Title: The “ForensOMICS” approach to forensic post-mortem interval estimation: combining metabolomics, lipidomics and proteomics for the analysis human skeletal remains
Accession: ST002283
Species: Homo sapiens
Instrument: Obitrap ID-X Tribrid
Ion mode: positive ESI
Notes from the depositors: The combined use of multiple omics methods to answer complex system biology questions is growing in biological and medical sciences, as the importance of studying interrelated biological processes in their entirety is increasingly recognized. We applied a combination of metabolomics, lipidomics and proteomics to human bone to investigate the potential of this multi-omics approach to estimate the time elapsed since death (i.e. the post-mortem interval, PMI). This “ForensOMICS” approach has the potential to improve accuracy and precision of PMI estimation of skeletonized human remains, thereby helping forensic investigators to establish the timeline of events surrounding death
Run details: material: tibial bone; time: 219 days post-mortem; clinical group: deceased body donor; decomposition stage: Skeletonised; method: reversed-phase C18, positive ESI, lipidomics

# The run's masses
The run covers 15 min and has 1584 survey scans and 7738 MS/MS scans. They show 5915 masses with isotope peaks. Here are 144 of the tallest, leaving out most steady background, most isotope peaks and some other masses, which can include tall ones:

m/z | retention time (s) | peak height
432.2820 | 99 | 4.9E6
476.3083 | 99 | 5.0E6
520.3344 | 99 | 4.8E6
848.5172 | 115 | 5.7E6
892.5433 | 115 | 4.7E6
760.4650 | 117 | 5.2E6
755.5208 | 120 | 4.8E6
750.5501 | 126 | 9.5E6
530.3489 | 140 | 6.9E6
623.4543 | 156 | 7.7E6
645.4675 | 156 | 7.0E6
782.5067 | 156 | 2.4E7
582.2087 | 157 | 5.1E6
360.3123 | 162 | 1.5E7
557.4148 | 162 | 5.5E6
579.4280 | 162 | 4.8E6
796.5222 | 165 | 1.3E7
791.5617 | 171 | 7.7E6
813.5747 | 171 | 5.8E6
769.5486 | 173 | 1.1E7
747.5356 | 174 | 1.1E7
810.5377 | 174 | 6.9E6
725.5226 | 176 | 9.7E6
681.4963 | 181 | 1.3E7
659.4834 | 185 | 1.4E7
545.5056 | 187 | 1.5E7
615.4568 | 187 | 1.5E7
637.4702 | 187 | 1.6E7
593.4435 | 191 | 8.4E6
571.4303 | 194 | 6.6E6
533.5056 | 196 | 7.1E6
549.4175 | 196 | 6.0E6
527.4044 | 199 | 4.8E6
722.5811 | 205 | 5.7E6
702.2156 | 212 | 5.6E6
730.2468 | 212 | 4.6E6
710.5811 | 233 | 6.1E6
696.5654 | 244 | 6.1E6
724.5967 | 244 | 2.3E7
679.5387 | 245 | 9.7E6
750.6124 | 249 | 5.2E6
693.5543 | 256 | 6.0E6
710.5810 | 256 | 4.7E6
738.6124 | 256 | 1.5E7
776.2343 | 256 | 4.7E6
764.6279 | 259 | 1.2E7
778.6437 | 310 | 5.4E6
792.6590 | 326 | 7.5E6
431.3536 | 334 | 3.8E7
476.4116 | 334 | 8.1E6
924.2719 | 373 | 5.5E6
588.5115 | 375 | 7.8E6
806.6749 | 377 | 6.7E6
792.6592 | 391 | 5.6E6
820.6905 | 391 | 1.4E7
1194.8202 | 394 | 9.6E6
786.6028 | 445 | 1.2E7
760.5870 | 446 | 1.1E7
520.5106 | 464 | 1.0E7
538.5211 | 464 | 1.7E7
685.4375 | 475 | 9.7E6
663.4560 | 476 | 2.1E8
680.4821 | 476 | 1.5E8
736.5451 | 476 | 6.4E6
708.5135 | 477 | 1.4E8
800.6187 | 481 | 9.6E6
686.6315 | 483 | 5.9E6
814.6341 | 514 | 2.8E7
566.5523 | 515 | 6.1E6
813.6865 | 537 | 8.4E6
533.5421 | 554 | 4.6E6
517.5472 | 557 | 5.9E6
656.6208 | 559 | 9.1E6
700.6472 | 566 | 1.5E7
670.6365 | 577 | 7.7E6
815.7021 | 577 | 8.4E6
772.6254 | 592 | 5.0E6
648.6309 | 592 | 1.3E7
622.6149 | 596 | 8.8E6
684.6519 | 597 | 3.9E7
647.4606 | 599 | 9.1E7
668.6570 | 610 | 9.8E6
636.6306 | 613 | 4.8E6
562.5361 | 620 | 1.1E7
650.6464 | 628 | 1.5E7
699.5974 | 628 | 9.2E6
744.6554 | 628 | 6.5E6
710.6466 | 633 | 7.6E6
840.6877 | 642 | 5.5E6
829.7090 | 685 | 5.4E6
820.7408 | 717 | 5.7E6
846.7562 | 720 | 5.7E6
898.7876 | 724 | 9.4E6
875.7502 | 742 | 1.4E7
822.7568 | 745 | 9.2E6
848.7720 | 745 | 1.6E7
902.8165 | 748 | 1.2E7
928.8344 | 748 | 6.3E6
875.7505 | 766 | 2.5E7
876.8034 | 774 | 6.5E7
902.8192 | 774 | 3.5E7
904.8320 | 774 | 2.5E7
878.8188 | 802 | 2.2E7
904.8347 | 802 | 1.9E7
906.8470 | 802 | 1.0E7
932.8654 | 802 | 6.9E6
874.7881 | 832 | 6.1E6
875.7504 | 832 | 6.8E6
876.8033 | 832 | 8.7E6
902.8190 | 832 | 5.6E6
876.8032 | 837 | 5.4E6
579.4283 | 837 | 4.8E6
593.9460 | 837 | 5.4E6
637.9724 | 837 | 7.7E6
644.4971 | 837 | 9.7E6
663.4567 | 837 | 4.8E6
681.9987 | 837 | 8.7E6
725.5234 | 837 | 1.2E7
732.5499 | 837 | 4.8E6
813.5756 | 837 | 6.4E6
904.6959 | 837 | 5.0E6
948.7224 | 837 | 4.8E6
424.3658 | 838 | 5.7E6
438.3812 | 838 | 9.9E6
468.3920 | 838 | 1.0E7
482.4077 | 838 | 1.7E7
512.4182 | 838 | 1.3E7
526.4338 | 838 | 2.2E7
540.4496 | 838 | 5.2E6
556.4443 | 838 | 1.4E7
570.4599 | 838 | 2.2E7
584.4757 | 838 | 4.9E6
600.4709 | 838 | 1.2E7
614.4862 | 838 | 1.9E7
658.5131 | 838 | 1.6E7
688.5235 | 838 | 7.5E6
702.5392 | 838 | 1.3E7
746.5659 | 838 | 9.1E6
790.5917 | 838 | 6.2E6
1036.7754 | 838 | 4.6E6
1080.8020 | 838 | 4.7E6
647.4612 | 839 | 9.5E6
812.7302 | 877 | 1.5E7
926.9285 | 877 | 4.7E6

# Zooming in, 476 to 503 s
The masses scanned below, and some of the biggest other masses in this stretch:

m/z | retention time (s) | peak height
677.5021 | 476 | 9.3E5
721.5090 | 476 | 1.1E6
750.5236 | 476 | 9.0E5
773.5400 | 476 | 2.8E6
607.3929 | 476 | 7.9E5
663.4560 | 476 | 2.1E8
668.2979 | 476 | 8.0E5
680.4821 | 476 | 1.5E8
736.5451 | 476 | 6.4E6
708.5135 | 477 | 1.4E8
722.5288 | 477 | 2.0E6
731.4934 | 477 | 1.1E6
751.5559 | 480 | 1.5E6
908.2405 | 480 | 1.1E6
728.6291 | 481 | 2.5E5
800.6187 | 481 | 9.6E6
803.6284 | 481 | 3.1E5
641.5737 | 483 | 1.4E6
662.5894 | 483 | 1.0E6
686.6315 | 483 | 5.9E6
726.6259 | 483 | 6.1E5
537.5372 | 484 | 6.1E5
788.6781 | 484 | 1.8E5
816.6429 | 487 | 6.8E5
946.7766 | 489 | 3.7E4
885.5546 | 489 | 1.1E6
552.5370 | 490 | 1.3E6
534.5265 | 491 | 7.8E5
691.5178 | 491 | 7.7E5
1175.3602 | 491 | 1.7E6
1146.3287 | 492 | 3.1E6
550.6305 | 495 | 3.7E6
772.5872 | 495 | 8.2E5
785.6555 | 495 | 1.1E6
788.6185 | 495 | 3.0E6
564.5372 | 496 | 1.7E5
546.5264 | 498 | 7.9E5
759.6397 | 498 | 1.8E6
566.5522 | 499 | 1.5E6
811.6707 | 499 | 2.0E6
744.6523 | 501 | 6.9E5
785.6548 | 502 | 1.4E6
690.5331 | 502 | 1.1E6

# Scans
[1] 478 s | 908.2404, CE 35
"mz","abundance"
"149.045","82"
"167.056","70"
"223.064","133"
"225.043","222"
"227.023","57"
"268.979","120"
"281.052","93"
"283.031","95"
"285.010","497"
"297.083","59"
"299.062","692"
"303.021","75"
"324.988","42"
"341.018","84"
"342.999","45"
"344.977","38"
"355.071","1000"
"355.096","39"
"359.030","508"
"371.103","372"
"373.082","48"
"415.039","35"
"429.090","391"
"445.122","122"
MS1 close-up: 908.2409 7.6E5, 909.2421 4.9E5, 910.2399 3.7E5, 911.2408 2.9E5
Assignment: Reads as siloxane background ion. Estimated probability 0.95.

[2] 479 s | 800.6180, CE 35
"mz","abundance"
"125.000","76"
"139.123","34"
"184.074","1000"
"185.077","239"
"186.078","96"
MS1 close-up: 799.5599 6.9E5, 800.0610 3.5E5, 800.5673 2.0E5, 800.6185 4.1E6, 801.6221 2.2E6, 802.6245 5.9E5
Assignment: Best ion formula, uncertain: C45H87NO8P+. Estimated probability 0.89. Likely class: Glycerophospholipids.
Peak assignments:
184.074 = C5H15NO4P+
125.000 = C2H6O4P+

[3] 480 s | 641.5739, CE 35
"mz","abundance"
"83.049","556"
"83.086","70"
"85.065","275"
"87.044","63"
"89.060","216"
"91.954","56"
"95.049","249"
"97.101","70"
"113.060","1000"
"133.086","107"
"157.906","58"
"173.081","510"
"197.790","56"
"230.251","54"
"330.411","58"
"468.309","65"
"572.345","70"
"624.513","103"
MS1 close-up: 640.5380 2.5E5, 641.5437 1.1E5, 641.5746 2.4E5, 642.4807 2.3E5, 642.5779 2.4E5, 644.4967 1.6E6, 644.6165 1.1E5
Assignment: Low-mass fragments fit 173.081 C8H13O4+, 113.060 C6H9O2+, 97.101 C7H13+, 95.049 C6H7O+, 89.060 C4H9O2+, 87.044 C4H7O2+, 85.065 C5H9O+, 83.086 C6H11+, 83.049 C5H7O+. Commonly read as 89.060 (polyethylene glycol unit), though other structures fit.

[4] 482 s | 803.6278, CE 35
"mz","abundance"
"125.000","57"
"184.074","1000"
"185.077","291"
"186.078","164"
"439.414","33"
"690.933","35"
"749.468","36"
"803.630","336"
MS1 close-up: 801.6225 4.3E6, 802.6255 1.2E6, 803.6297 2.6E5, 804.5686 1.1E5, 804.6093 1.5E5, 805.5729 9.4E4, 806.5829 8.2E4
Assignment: Best ion formula, uncertain: C44H88N2O8P+. Another ion of the same compound would help confirm this. Estimated probability 0.83.
Peak assignments:
803.630 = precursor
184.074 = C5H15NO4P+
125.000 = C2H6O4P+

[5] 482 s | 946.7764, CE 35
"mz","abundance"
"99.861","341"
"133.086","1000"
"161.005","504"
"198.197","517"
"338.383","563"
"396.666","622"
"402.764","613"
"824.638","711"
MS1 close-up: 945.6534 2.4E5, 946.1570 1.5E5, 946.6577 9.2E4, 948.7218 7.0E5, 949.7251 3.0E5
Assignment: Best ion formula, uncertain: C57H104NO9+. A better scan would help confirm this. Much of the strong signal is not assigned to this ion.

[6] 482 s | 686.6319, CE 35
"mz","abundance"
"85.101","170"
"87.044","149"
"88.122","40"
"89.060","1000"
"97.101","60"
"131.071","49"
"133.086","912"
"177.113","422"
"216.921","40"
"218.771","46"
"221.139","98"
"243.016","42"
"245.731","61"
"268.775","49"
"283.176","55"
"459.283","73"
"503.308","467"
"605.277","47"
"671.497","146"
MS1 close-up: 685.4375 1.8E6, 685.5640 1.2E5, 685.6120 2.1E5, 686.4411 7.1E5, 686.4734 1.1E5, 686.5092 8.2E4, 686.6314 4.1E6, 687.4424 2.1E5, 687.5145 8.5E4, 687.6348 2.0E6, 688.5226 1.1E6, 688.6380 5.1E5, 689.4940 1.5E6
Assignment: Low-mass fragments fit 97.101 C7H13+, 89.060 C4H9O2+, 87.044 C4H7O2+, 85.101 C6H13+. Commonly read as 89.060 (polyethylene glycol unit), though other structures fit.

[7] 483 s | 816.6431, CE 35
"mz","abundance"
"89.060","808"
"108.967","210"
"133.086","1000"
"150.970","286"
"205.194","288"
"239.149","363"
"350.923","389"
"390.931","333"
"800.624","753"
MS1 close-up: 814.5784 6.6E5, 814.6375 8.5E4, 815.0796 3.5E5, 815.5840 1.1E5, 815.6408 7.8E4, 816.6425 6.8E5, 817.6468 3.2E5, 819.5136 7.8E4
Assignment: Best ion formula, uncertain: C42H90NO13+.

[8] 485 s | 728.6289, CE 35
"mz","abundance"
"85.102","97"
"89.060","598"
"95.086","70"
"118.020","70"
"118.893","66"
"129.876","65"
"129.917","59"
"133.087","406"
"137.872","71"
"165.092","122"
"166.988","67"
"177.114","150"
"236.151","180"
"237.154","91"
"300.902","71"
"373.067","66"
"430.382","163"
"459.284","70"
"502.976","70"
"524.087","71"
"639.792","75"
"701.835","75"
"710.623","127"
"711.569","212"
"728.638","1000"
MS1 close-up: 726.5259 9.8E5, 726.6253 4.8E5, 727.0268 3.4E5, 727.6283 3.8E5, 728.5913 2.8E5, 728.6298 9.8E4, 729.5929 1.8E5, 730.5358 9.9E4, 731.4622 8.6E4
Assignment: Low-mass fragments fit 95.086 C7H11+, 85.102 C6H13+. The spectrum may be mixed.

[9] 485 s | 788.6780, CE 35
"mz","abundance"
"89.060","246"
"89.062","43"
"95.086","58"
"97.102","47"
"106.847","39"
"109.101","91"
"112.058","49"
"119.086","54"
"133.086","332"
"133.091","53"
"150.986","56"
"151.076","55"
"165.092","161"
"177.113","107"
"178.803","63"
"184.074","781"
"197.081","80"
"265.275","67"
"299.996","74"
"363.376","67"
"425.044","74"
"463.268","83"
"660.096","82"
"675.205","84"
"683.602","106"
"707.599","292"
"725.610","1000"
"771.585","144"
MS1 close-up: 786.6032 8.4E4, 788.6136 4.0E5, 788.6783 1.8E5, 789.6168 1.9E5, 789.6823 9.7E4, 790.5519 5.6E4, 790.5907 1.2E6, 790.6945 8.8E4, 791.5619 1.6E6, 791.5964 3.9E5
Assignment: Low-mass fragments fit 165.092 C10H13O2+, 151.076 C9H11O2+, 119.086 C9H11+, 109.101 C8H13+, 95.086 C7H11+, 89.060 C4H9O2+. Commonly read as 89.060 (polyethylene glycol unit), though other structures fit. The spectrum may be mixed.

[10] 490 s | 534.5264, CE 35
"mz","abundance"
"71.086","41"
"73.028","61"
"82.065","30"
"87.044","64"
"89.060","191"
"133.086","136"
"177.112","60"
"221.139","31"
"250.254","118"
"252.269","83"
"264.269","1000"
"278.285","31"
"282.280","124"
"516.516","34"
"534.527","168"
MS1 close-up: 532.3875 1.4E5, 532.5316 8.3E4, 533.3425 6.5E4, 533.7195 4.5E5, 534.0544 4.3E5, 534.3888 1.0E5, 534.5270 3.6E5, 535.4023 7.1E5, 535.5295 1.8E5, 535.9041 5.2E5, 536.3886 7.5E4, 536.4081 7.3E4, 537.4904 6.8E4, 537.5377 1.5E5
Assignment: C35H68NO2+; most likely C35H69NO3 as [M+H-H2O]+. No structure assigned. Estimated probability 0.98. Likely class: Sphingolipids. The spectrum may be mixed.
Peak assignments:
534.527 = precursor
282.280 = C18H36NO+
264.269 = C18H34N+
252.269 = C17H34N+
250.254 = C17H32N+
87.044 = C4H7O2+
73.028 = C3H5O2+
71.086 = C5H11+

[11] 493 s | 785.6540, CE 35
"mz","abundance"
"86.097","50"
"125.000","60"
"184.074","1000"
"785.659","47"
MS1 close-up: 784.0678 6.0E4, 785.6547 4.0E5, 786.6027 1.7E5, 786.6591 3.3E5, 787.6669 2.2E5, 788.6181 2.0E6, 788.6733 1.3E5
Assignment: [M+H]+ of SM 40:2;O2, C45H89N2O6P. Estimated probability 0.96.
Peak assignments:
785.659 = precursor
184.074 = C5H15NO4P+
125.000 = C2H6O4P+
86.097 = C5H12N+

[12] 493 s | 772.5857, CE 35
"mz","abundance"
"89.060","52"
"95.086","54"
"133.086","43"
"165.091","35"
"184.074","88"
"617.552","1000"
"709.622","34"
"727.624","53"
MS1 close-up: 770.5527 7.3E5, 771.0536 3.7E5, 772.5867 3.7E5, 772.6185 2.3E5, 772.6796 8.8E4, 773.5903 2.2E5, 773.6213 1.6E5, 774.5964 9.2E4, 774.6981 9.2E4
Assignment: The ion is C43H83NO8P+. Estimated probability 0.99. Likely class: Glycerophospholipids.
Peak assignments:
617.552 = C40H73O4+ loss of C3H10NO4P
184.074 = C5H15NO4P+
95.086 = C7H11+

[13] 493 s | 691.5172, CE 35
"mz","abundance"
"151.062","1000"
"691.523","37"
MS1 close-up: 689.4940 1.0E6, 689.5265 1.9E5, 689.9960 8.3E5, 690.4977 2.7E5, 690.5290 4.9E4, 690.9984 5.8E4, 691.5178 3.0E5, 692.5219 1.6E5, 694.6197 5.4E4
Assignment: Low-mass fragments fit 151.062 C6H7N4O+. Candidate ion formulas, none certain: C42H67N4O4+, score 0.08.

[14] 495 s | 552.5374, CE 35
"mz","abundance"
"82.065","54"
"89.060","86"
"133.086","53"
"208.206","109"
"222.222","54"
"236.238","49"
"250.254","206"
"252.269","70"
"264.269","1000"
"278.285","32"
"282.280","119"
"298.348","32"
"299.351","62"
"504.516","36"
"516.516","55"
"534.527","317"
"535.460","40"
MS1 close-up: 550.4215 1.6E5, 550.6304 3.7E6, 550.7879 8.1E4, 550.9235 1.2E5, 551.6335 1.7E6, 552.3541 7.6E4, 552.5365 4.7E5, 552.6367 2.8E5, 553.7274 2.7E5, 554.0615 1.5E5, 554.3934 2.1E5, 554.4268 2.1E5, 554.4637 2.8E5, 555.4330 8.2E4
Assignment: Elutes with scan 10, and the two masses fit one molecule, C35H69NO3, as [M+H-H2O]+ there and [M+H]+ here. [M+H]+ of Cer 18:1;O2/17:0, C35H69NO3 (rule-based lipid annotation).
Peak assignments:
534.527 = C35H68NO2+ loss of H2O
516.516 = C35H66NO+ loss of 2 H2O
282.280 = C18H36NO+
264.269 = C18H34N+
252.269 = C17H34N+
250.254 = C17H32N+
236.238 = C16H30N+
222.222 = C15H28N+
208.206 = C14H26N+
82.065 = C5H8N+

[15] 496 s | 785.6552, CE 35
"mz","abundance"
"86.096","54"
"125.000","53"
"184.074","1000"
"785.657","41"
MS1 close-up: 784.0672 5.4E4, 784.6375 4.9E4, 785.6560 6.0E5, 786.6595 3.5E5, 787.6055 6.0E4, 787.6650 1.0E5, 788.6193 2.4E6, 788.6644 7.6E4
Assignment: [M+H]+ of SM 40:2;O2, C45H89N2O6P. Estimated probability 0.97.
Peak assignments:
785.657 = precursor
184.074 = C5H15NO4P+
125.000 = C2H6O4P+
86.096 = C5H12N+

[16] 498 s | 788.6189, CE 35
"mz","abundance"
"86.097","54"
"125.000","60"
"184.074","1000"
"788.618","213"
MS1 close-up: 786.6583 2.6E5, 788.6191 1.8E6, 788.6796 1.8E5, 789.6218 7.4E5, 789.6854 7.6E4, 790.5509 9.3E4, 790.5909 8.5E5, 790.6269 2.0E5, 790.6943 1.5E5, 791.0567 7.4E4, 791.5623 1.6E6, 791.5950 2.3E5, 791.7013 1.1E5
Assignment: Fragments are those of a phosphatidylcholine. Mass fits PC 36:1, C44H86NO8P, as [M+H]+.
Peak assignments:
788.618 = precursor
184.074 = C5H15NO4P+
125.000 = C2H6O4P+
86.097 = C5H12N+

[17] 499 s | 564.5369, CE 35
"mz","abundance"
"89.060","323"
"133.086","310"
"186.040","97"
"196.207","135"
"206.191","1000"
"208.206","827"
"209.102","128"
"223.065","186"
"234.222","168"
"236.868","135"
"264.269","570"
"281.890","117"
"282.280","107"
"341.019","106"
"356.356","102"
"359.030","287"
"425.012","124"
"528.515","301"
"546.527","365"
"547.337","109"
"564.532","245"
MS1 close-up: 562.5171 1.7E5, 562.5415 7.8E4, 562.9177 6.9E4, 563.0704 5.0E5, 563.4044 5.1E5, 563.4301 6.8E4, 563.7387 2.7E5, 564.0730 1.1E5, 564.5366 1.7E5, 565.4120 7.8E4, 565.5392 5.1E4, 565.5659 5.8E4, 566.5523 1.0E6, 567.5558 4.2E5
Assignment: Level 3: Cer 36:2;O2 | C36H69NO3 | [M+H]+. Only the total of carbons and double bonds is known.
Peak assignments:
564.532 = precursor
546.527 = C36H68NO2+ loss of H2O
528.515 = C36H66NO+ loss of 2 H2O
282.280 = C18H36NO+
264.269 = C18H34N+
234.222 = C16H28N+
208.206 = C14H26N+
206.191 = C14H24N+
196.207 = C13H26N+

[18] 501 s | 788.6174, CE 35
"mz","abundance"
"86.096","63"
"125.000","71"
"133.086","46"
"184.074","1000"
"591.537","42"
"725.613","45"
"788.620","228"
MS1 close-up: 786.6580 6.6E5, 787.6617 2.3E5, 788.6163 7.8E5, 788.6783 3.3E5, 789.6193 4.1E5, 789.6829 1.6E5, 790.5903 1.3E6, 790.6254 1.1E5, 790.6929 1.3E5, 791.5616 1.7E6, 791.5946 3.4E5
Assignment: Lipid: PC 36:1 (C44H86NO8P, [M+H]+).
Peak assignments:
788.620 = precursor
591.537 = C38H71O4+ loss of C6H16NO4P
184.074 = C5H15NO4P+
125.000 = C2H6O4P+
86.096 = C5H12N+

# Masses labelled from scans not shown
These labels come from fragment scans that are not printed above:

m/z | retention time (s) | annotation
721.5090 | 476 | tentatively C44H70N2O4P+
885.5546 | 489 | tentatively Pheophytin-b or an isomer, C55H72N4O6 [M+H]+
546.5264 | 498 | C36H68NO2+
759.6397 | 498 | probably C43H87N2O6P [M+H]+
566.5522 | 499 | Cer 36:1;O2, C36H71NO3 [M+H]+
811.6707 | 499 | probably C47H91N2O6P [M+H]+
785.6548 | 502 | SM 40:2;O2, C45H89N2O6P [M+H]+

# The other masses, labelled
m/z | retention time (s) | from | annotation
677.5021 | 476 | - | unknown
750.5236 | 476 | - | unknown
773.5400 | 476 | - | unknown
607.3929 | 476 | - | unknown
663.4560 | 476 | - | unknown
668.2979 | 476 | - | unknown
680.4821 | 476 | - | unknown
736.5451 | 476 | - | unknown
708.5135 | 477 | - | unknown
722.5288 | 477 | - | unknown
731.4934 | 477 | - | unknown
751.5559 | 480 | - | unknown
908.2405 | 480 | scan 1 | probably a siloxane background ion
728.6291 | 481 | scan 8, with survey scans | probably an isotope peak of 726.6259
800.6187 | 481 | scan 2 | tentatively C45H87NO8P+
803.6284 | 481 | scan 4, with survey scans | probably an isotope peak of 800.6187, and not the ion that its scan alone suggests
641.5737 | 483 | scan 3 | unknown
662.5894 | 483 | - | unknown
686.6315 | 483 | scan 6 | unknown
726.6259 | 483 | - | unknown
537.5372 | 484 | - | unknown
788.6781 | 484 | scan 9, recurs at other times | unknown (perhaps background, or a peak's tail)
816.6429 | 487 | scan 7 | tentatively C42H90NO13+
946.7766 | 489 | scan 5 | tentatively C57H104NO9+ (the spectrum may be mixed)
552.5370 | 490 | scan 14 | Cer 18:1;O2/17:0, C35H69NO3 [M+H]+
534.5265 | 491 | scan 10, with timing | probably [M+H-H2O]+ of the molecule that gives 552.5370 (Cer 18:1;O2/17:0)
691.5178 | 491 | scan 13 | unknown
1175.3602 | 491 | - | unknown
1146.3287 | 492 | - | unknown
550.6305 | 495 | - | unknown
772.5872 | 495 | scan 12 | C43H83NO8P+
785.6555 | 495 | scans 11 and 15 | SM 40:2;O2, C45H89N2O6P [M+H]+
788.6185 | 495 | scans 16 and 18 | PC 36:1, C44H86NO8P [M+H]+
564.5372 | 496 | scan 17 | Cer 36:2;O2, C36H69NO3 [M+H]+
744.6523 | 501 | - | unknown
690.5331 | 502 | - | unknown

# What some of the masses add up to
- At 490 s, 2 masses probably come from one molecule, Cer 18:1;O2/17:0 (C35H69NO3): 552.5370 [M+H]+ and 534.5265 [M+H-H2O]+.